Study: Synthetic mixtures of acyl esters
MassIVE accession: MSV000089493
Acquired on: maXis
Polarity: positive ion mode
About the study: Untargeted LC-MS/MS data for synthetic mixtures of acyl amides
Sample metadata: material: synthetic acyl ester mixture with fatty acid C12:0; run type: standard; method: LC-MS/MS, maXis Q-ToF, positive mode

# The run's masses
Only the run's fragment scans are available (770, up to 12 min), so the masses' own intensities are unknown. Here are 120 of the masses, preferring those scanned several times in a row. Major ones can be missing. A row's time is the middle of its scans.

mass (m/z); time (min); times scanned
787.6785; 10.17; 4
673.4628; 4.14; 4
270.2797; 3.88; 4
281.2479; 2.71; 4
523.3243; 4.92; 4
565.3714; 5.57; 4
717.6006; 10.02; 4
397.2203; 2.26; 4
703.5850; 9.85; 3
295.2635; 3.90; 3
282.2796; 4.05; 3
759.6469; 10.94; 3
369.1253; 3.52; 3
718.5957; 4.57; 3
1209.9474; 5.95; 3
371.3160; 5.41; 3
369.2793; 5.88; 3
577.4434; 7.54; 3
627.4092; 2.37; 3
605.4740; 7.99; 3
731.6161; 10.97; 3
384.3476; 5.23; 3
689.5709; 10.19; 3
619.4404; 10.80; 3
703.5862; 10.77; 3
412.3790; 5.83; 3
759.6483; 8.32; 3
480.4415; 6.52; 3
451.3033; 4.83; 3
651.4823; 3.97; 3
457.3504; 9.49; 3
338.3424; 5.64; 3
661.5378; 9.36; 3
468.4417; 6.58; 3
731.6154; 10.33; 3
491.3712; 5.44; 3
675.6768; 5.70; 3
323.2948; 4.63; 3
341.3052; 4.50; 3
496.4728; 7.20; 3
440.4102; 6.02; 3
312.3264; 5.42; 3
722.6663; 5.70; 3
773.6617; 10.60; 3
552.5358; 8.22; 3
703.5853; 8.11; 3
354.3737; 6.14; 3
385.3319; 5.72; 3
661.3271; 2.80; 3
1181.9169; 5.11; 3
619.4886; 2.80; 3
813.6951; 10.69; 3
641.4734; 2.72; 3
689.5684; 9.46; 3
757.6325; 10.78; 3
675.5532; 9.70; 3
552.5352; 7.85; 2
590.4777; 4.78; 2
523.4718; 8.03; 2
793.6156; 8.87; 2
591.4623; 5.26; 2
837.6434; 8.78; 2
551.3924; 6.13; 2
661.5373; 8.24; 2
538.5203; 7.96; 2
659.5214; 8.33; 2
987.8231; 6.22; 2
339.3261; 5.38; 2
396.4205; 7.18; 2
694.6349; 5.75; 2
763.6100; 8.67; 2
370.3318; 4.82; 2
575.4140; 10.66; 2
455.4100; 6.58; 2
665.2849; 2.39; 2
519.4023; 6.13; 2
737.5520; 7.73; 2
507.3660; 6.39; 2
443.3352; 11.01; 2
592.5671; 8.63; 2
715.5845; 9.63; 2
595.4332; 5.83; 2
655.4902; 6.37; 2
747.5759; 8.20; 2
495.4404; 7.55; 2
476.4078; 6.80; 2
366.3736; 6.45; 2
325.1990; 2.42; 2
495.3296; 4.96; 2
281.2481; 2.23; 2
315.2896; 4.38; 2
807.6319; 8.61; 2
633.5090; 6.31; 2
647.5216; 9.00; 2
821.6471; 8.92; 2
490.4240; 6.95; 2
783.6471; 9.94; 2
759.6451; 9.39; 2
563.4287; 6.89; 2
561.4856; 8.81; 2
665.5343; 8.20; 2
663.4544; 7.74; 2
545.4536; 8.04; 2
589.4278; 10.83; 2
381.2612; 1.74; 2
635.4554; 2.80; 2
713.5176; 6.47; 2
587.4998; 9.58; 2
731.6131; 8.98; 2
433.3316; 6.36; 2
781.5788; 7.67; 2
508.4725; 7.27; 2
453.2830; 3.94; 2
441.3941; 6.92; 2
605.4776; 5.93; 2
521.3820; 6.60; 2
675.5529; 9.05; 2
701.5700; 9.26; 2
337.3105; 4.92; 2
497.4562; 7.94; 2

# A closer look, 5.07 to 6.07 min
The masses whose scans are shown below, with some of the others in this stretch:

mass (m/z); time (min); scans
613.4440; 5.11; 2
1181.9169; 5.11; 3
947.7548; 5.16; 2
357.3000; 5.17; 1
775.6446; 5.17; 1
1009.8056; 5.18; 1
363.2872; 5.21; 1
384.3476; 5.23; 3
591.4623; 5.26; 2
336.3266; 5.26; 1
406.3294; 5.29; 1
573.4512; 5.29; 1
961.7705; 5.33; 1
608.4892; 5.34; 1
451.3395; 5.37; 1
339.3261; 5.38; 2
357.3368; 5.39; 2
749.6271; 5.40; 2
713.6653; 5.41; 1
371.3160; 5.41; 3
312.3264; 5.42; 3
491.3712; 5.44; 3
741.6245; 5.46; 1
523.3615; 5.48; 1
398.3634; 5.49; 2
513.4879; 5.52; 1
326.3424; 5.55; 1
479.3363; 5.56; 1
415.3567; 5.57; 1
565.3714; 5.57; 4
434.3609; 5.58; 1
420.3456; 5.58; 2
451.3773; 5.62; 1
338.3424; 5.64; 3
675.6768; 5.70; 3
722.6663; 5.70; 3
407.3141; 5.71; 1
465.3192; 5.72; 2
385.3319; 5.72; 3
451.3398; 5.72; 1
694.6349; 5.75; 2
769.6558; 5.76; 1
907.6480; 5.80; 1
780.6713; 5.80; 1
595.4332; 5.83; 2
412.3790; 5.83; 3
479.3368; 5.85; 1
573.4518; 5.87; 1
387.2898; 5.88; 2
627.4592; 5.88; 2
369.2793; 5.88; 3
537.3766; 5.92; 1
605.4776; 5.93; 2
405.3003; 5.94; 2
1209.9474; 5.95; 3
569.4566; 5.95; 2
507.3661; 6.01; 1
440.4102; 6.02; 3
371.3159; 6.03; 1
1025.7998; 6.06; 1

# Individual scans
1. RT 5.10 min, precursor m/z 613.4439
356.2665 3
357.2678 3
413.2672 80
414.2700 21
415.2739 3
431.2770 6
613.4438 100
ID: [M+Na]+ of C36H62O6; a weak lead is cholic acid-C12:0, CCCCCCCCCCCC(=O)OC1CCC2(C)C(C1)CC(O)C1C2CC(O)C2(C)C(C(C)CCC(=O)O)CCC12 or something close to it. Class: Steroids and steroid derivatives.
Peaks: 413.2672 = C24H38NaO4+; 431.2770 = C24H40NaO5+ (C12H22O lost); 613.4438 = precursor

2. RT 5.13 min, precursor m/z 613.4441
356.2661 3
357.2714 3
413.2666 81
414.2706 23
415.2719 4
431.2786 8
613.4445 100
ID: [M+Na]+ of C36H62O6; a weak lead is cholic acid-C12:0, CCCCCCCCCCCC(=O)OC1CCC2(C)C(C1)CC(O)C1C2CC(O)C2(C)C(C(C)CCC(=O)O)CCC12 or something close to it.
Peaks: 413.2666 = C24H38NaO4+; 431.2786 = C26H39O5+; 613.4445 = precursor

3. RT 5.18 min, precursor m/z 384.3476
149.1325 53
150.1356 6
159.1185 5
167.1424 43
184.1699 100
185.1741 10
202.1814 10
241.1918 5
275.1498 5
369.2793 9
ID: Ion C23H46NO3+, likely [M+H]+ of C23H45NO3; structure open. This scan alone may not settle the call.
Possible structures for C23H45NO3 [M+H]+ (probability): 11-(dodecanoylamino)undecanoic acid, CCCCCCCCCCCC(=O)NCCCCCCCCCCC(=O)O, p=0.23; none of these, p=0.77
Peaks: 149.1325 = C11H17+; 167.1424 = C11H19O+; 184.1699 = C11H22NO+

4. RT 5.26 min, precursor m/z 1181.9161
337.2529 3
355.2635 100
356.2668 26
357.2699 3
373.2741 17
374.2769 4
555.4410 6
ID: Ion formula C72H125O12+; adduct and structure open.
Peaks: 355.2635 = C24H35O2+; 373.2741 = C24H37O3+

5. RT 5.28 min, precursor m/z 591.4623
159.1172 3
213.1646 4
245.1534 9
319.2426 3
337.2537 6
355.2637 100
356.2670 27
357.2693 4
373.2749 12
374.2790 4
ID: Ion formula C36H63O6+; adduct and structure open. Much of the strong signal is not assigned to this ion.

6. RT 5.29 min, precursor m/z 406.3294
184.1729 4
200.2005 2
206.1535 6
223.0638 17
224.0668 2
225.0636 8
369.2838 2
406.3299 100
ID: Appears at about the same time as scan 3, and together they fit one molecule, C23H45NO3, as [M+H]+ there and [M+Na]+ here. So this ion is probably C23H45NNaO3+.

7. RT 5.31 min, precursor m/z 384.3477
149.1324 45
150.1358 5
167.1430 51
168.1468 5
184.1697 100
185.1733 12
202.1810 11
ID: Ion C23H46NO3+, likely [M+H]+ of C23H45NO3; structure open.
Possible structures for C23H45NO3 [M+H]+ (probability): 11-(dodecanoylamino)undecanoic acid, CCCCCCCCCCCC(=O)NCCCCCCCCCCC(=O)O, p=0.26; CCCCCCCCCCCC(=O)OC(CCCCCCCC)CC(N)=O (in silico), p=0.07; none of these, p=0.67
Peaks: 149.1324 = C11H17+; 167.1430 = C11H19O+; 184.1697 = C11H22NO+; 202.1810 = C11H24NO2+ (C12H22O lost)

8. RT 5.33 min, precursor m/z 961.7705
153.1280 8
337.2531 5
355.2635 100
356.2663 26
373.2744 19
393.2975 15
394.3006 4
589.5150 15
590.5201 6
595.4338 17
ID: Ion formula probably C58H105O10+. This ion alone may not settle the call.
Peaks: 153.1280 = C10H17O+; 337.2531 = C24H33O+; 355.2635 = C24H35O2+; 373.2744 = C24H37O3+

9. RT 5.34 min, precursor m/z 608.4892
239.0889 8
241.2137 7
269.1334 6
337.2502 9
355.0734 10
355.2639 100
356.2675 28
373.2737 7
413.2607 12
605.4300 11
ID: Ion formula probably C36H66NO6+. Much of the strong signal is not assigned to this ion.

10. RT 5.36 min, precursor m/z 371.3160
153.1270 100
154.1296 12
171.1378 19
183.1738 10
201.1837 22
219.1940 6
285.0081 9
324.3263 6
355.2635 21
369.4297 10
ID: Ion C22H43O4+, likely [M+H]+ of C22H42O4; structure open.
Peaks: 153.1270 = C10H17O+; 171.1378 = C10H19O2+; 183.1738 = C12H23O+ (C10H20O3 lost)

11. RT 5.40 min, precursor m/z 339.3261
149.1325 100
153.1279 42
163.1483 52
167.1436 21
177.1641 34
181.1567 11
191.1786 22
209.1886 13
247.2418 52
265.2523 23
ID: Ion C22H43O2+, likely [M+H]+ of C22H42O2; structure open. Class: Fatty Acyls.
Peaks: 149.1325 = C11H17+; 153.1279 = C10H17O+ (C12H26O lost); 163.1483 = C12H19+; 167.1436 = C11H19O+ (C11H24O lost); 177.1641 = C13H21+; 265.2523 = C18H33O+ (C4H10O lost)

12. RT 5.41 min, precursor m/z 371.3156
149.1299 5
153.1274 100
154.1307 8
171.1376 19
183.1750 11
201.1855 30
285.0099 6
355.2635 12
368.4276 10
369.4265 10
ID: Ion C22H43O4+, likely [M+H]+ of C22H42O4; structure open.
Peaks: 153.1274 = C10H17O+; 171.1376 = C10H19O2+; 183.1750 = C12H23O+ (C10H20O3 lost); 201.1855 = C12H25O2+ (C10H18O2 lost)

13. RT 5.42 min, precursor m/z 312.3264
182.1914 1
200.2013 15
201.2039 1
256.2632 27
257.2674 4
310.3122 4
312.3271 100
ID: Ion C20H42NO+, likely [M+H]+ of C20H41NO; structure open.
Possible structures for C20H41NO [M+H]+ (probability): Palmitamide, N-isobutyl-, CCCCCCCCCCCCCCCC(=O)NCC(C)C, p=0.09; N-butylhexadecanamide, CCCCCCCCCCCCCCCC(=O)NCCCC, p=0.08; none of these, p=0.83
Peaks: 200.2013 = C12H26NO+ (C8H16 lost); 256.2632 = C16H34NO+ (C4H8 lost); 312.3271 = precursor

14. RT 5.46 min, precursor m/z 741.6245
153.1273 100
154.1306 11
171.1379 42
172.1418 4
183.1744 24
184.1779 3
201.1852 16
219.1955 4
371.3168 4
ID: Elutes with scan 10, and the two masses fit one molecule, C22H42O4, as [M+H]+ there and [2M+H]+ here. The ion is then C44H85O8+.
Peaks: 153.1273 = C10H17O+; 171.1379 = C10H19O2+; 183.1744 = C12H23O+; 201.1852 = C12H25O2+

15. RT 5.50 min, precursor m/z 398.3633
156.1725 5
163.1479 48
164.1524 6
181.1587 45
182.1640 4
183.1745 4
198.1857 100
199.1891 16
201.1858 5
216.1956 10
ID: Ion C24H48NO3+, likely [M+H]+ of C24H47NO3; structure open.
Possible structures for C24H47NO3 [M+H]+ (probability): 12-(dodecanoylamino)dodecanoic acid, CCCCCCCCCCCC(=O)NCCCCCCCCCCCC(=O)O, p=0.13; CCCCCCCCCCCC(=O)OC(CCCCCCCCC)CC(N)=O (in silico), p=0.08; none of these, p=0.79
Peaks: 163.1479 = C12H19+; 181.1587 = C12H21O+; 198.1857 = C12H24NO+; 201.1858 = C12H25O2+ (C12H23NO lost); 216.1956 = C12H26NO2+ (C12H22O lost)

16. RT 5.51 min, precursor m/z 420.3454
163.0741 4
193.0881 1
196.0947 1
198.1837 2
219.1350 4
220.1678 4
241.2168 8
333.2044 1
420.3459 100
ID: Ion C24H47NNaO3+, likely [M+Na]+ of C24H47NO3; structure open. Class: Fatty Acyls. This ion alone may not settle the call.
Peaks: 196.0947 = C8H15NNaO3+; 219.1350 = C12H20NaO2+; 220.1678 = C12H23NNaO+; 241.2168 = C15H29O2+ (C9H18NNaO lost); 420.3459 = precursor

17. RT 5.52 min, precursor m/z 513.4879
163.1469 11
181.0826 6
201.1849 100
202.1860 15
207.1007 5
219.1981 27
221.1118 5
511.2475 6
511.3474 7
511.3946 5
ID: Ion formula C32H65O4+; adduct and structure open.
Peaks: 201.1849 = C12H25O2+

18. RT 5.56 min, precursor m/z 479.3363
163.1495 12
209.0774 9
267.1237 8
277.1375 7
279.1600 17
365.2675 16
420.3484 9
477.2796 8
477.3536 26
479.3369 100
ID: Ion formula probably C26H48NaO6+. This scan alone may not settle the call.

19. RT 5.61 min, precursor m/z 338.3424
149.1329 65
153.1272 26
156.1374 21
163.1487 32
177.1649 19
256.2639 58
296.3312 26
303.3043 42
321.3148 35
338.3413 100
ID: A weak lead: FA 22:1 amide, C22H43NO, [M+H]+.
Peaks: 149.1329 = C11H17+; 153.1272 = C10H17O+ (C12H27N lost); 156.1374 = C9H18NO+ (C13H26 lost); 163.1487 = C12H19+; 256.2639 = C16H34NO+ (C6H10 lost); 296.3312 = C20H42N+ (C2H2O lost); 303.3043 = C22H39+ (H2O + NH3 lost); 321.3148 = C22H41O+ (NH3 lost); 338.3413 = precursor

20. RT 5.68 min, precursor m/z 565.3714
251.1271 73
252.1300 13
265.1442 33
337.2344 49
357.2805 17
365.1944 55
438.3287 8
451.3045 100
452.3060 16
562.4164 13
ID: Ion C30H54NaO8+, likely [M+Na]+ of C30H54O8; structure open. This scan alone may not settle the call.
Peaks: 251.1271 = C14H19O4+; 265.1442 = C15H21O4+; 337.2344 = C18H34NaO4+; 365.1944 = C18H30NaO6+

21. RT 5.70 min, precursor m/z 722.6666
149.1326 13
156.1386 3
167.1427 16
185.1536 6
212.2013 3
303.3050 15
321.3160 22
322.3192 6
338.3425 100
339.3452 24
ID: Formula candidates: C45H88NO5+, score 0.85. The first would be C45H84O5 as [M+NH4]+. Under C45H88NO5+: assigned ions: 338.3425 C22H44NO+, 321.3160 C22H41O+, 303.3050 C22H39+, 185.1536 C11H21O2+, 167.1427 C11H19O+, 149.1326 C11H17+.

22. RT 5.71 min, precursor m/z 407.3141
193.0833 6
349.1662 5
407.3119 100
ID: [M+Na]+ of C23H44O4; a weak lead is 3-dodecanoyloxyundecanoic acid, CCCCCCCCCCCC(=O)OC(CCCCCCCC)CC(=O)O or something close to it. Class: Fatty Acyls. This ion alone may not settle the call.
Peaks: 193.0833 = C9H14NaO3+; 407.3119 = precursor

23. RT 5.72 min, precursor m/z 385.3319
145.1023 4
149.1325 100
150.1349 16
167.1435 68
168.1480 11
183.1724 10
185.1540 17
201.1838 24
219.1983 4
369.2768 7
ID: Appears at about the same time as scan 22, and the two masses fit one molecule, C23H44O4, as [M+Na]+ there and [M+H]+ here. [M+H]+ of C23H44O4; probably 2-hydroxy myristic acid-C9:0, CCCCCCCCCCCC(CC(=O)O)OC(=O)CCCCCCCC or a near isomer. This scan alone may not settle the call.
Peaks: 149.1325 = C11H17+; 167.1435 = C11H19O+; 185.1540 = C11H21O2+

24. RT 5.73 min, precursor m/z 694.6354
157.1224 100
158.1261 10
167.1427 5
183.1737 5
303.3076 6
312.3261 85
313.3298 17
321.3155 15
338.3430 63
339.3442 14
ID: Ion formula probably C43H84NO5+. This scan alone may not settle the call.
Peaks: 157.1224 = C9H17O2+; 167.1427 = C11H19O+; 183.1737 = C12H23O+; 312.3261 = C20H42NO+; 321.3155 = C22H41O+; 338.3430 = C22H44NO+

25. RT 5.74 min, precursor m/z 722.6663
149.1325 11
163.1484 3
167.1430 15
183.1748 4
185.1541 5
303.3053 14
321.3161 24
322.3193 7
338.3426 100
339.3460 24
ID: Formula candidates: C45H88NO5+, score 0.81. The first would be C45H84O5 as [M+NH4]+. Under C45H88NO5+: fragments: 338.3426 C22H44NO+, 321.3161 C22H41O+, 303.3053 C22H39+, 185.1541 C11H21O2+, 167.1430 C11H19O+, 149.1325 C11H17+.

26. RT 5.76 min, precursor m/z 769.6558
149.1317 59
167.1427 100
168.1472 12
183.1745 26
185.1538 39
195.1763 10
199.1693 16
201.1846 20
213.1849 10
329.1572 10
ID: Comes out with scan 23, and the two masses fit one molecule, C23H44O4, as [M+H]+ there and [2M+H]+ here. So this ion is probably C46H89O8+.
Peaks: 149.1317 = C11H17+; 167.1427 = C11H19O+; 183.1745 = C12H23O+; 185.1538 = C11H21O2+; 199.1693 = C12H23O2+; 201.1846 = C12H25O2+; 213.1849 = C13H25O2+

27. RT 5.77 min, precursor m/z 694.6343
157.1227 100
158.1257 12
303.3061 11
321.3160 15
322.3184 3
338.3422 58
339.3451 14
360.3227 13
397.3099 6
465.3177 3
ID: Ion formula probably C43H84NO5+. This scan alone may not settle the call.
Peaks: 157.1227 = C9H17O2+; 321.3160 = C22H41O+; 338.3422 = C22H44NO+

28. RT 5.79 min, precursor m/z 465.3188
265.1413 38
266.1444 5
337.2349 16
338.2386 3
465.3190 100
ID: Ion C25H46NaO6+, likely [M+Na]+ of C25H46O6; structure open.
Peaks: 265.1413 = C13H22NaO4+; 337.2349 = C18H34NaO4+ (C7H12O2 lost); 465.3190 = precursor

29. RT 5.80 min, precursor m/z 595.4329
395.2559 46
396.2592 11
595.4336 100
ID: Ion C36H60NaO5+, likely [M+Na]+ of C36H60O5; structure open. This ion alone may not settle the call.
Peaks: 395.2559 = C24H36NaO3+; 595.4336 = precursor

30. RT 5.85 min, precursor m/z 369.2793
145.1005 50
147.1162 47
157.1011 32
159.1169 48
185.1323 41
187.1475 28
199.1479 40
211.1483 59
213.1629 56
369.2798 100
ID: Ion C25H37O2+, likely [M+H-2H2O]+ of C25H40O4; structure open.
Peaks: 145.1005 = C11H13+; 147.1162 = C11H15+; 157.1011 = C12H13+; 159.1169 = C12H15+; 185.1323 = C14H17+ (C11H20O2 lost); 187.1475 = C14H19+ (C11H18O2 lost); 199.1479 = C15H19+ (C10H18O2 lost); 211.1483 = C16H19+ (C9H18O2 lost); 213.1629 = C16H21+ (C9H16O2 lost); 369.2798 = precursor

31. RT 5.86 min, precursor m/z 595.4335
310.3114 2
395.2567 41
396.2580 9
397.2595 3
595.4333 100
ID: Ion C36H60NaO5+, likely [M+Na]+ of C36H60O5; structure open. This ion alone may not settle the call.
Peaks: 395.2567 = C24H36NaO3+; 595.4333 = precursor

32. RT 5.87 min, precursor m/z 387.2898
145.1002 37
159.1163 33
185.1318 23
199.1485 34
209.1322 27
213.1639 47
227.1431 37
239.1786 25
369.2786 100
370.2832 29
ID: Appears at about the same time as scan 30, and together they fit one molecule, C25H40O4, as [M+H-2H2O]+ there and [M+H-H2O]+ here. The ion is then C25H39O3+.
Peaks: 159.1163 = C12H15+; 185.1318 = C14H17+; 199.1485 = C15H19+ (C10H20O3 lost); 209.1322 = C16H17+; 213.1639 = C16H21+ (C9H18O3 lost); 227.1431 = C16H19O+ (C9H20O2 lost); 239.1786 = C18H23+ (C7H16O3 lost); 369.2786 = C25H37O2+ (H2O lost)

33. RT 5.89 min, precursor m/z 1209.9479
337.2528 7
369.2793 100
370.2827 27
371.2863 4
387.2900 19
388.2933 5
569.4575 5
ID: [2M+H]+ of C37H64O6; a weak lead is CCCCCCCCCCCC(=O)OC1CCC2(C)C(C1)CC(O)C1C2CC(O)C2(C)C(C(C)CCC(=O)OC)CCC12 or something close to it. Class: Steroids and steroid derivatives. This ion alone may not settle the call.
Peaks: 337.2528 = C24H33O+; 369.2793 = C25H37O2+; 387.2900 = C25H39O3+

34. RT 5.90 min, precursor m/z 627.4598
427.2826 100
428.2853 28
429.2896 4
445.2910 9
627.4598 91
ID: [M+Na]+ of C37H64O6; a weak lead is CCCCCCCCCCCC(=O)OC1CCC2(C)C(C1)CC(O)C1C2CC(O)C2(C)C(C(C)CCC(=O)OC)CCC12 or something close to it. Class: Steroids and steroid derivatives. This ion alone may not settle the call.
Peaks: 427.2826 = C25H40NaO4+; 445.2910 = C25H42NaO5+ (C12H22O lost)

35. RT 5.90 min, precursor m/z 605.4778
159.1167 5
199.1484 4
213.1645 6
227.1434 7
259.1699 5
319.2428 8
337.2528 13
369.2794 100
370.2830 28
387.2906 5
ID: Comes out with scan 33, and together they fit one molecule, C37H64O6, as [2M+H]+ there and [M+H]+ here. So this ion is probably C37H65O6+.

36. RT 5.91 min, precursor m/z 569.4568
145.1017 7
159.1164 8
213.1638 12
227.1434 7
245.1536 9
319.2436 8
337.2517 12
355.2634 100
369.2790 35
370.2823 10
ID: Ion formula probably C37H61O4+.
Peaks: 145.1017 = C11H13+; 159.1164 = C12H15+; 213.1638 = C16H21+; 227.1434 = C16H19O+; 245.1536 = C16H21O2+; 337.2517 = C24H33O+; 355.2634 = C24H35O2+; 369.2790 = C25H37O2+

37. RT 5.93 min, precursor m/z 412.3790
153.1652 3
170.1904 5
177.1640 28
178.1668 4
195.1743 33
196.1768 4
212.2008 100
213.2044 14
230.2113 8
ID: Ion C25H50NO3+, likely [M+H]+ of C25H49NO3; structure open.
Possible structures for C25H49NO3 [M+H]+ (probability): CCCCCCCCCCCC(=O)OC(CCCCCCCCCC)CC(N)=O (in silico), p=0.14; none of these, p=0.86
Peaks: 170.1904 = C11H24N+; 177.1640 = C13H21+; 195.1743 = C13H23O+; 212.2008 = C13H26NO+; 230.2113 = C13H28NO2+ (C12H22O lost)

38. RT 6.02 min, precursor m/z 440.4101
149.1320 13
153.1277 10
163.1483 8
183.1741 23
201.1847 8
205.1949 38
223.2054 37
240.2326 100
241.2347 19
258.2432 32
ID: Ion C27H54NO3+, likely [M+H]+ of C27H53NO3; structure open. Class: Fatty Acyls.
Peaks: 149.1320 = C11H17+; 153.1277 = C10H17O+; 163.1483 = C12H19+; 183.1741 = C12H23O+; 201.1847 = C12H25O2+; 205.1949 = C15H25+; 223.2054 = C15H27O+; 240.2326 = C15H30NO+; 258.2432 = C15H32NO2+ (C12H22O lost)

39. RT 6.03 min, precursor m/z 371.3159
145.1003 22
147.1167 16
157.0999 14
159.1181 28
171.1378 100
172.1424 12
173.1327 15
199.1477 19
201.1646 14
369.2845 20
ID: Ion formula C22H43O4+; adduct and structure open.
Peaks: 145.1003 = C11H13+; 147.1167 = C11H15+; 171.1378 = C10H19O2+; 173.1327 = C13H17+; 199.1477 = C15H19+; 201.1646 = C15H21+

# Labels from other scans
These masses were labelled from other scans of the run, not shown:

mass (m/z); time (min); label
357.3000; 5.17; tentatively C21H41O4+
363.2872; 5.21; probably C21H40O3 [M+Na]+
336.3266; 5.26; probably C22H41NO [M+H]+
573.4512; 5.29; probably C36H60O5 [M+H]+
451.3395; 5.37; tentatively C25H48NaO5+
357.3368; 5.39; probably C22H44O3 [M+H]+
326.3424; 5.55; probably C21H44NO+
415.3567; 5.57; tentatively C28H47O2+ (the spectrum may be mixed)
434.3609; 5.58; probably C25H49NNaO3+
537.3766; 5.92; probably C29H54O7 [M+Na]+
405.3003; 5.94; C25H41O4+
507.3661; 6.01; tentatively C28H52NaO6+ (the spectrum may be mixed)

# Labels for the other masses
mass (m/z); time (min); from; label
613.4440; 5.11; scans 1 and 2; tentatively cholic acid-C12:0 or an isomer, C36H62O6 [M+Na]+
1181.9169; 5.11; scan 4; C72H125O12+
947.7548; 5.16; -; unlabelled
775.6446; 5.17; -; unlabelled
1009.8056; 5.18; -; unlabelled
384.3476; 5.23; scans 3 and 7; probably C23H45NO3 [M+H]+
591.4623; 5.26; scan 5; probably C36H63O6+ (the spectrum may be mixed)
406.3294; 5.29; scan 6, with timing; probably [M+Na]+ of the molecule that gives 384.3476 (C23H45NO3)
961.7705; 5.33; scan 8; tentatively C58H105O10+
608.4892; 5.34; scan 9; tentatively C36H66NO6+ (the spectrum may be mixed)
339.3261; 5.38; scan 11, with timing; probably [M+H-H2O]+ of the molecule that gives 357.3368 (C22H44O3)
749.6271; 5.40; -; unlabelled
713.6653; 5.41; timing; probably [2M+H]+ of the molecule that gives 357.3368 (C22H44O3)
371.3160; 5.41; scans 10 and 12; probably C22H42O4 [M+H]+
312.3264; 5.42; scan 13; probably C20H41NO [M+H]+
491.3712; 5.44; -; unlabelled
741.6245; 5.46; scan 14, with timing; probably [2M+H]+ of the molecule that gives 371.3160 (C22H42O4)
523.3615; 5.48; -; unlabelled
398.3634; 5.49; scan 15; probably C24H47NO3 [M+H]+
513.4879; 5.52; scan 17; C32H65O4+
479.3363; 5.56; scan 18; tentatively C26H48NaO6+
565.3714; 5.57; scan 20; probably C30H54O8 [M+Na]+
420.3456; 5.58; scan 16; probably C24H47NO3 [M+Na]+
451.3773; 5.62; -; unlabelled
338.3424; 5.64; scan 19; tentatively FA 22:1 amide, C22H43NO [M+H]+, usually a lab contaminant
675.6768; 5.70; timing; probably [2M+H]+ of the molecule that gives 338.3424 (tentatively FA 22:1 amide), usually a lab contaminant
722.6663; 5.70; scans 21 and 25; unlabelled
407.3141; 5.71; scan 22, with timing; tentatively 3-dodecanoyloxyundecanoic acid or an isomer, C23H44O4 [M+Na]+, though it may just be [M+Na]+ of the molecule that gives 385.3319 (likely 2-hydroxy myristic acid-C9:0 or an isomer)
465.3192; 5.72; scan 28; probably C25H46O6 [M+Na]+
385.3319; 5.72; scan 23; likely 2-hydroxy myristic acid-C9:0 or an isomer, C23H44O4 [M+H]+
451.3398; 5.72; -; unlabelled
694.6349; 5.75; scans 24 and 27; tentatively C43H84NO5+
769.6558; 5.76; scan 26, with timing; probably [2M+H]+ of the molecule that gives 385.3319 (likely 2-hydroxy myristic acid-C9:0 or an isomer)
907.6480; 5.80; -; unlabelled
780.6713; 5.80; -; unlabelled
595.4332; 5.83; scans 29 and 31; probably C36H60O5 [M+Na]+
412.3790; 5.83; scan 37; probably C25H49NO3 [M+H]+
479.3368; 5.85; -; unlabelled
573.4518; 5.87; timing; probably [M+H]+ of the molecule that gives 595.4332 (C36H60O5)
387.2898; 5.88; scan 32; C25H39O3+
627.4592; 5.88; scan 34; tentatively CCCCCCCCCCCC(=O)OC1CCC2(C)C(C1)CC(O)C1C2CC(O)C2(C)C(C(C)CCC(=O)OC)CCC12 or an isomer, C37H64O6 [M+Na]+
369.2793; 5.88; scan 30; probably C25H40O4 [M+H-2H2O]+
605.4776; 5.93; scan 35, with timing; probably [M+H]+ of the molecule that gives 627.4592 (C37H64O6)
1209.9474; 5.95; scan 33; tentatively CCCCCCCCCCCC(=O)OC1CCC2(C)C(C1)CC(O)C1C2CC(O)C2(C)C(C(C)CCC(=O)OC)CCC12 or an isomer, C37H64O6 [2M+H]+
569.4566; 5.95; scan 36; tentatively C37H61O4+
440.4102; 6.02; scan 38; probably C27H53NO3 [M+H]+
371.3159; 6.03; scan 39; C22H43O4+
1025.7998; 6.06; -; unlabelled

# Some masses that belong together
- At 5.23 min, 2 masses probably come from one molecule, C23H45NO3: 384.3476 [M+H]+ and 406.3294 [M+Na]+.
- At 5.39 min, 3 masses probably come from one molecule, C22H44O3: 357.3368 [M+H]+, 339.3261 [M+H-H2O]+ and 713.6653 [2M+H]+.
- At 5.41 min, 2 masses probably come from one molecule, C22H42O4: 371.3160 [M+H]+ and 741.6245 [2M+H]+.
- At 5.64 min, 2 masses probably come from one molecule, tentatively FA 22:1 amide (C22H43NO), usually a lab contaminant: 338.3424 [M+H]+ and 675.6768 [2M+H]+.
- At 5.72 min, 2 masses probably come from one molecule, likely 2-hydroxy myristic acid-C9:0 or an isomer (C23H44O4): 385.3319 [M+H]+ and 769.6558 [2M+H]+.
- At 5.83 min, 2 masses probably come from one molecule, C36H60O5: 595.4332 [M+Na]+ and 573.4518 [M+H]+.
- At 5.88 min, 2 masses probably come from one molecule, tentatively CCCCCCCCCCCC(=O)OC1CCC2(C)C(C1)CC(O)C1C2CC(O)C2(C)C(C(C)CCC(=O)OC)CCC12 or an isomer (C37H64O6): 627.4592 [M+Na]+ and 605.4776 [M+H]+.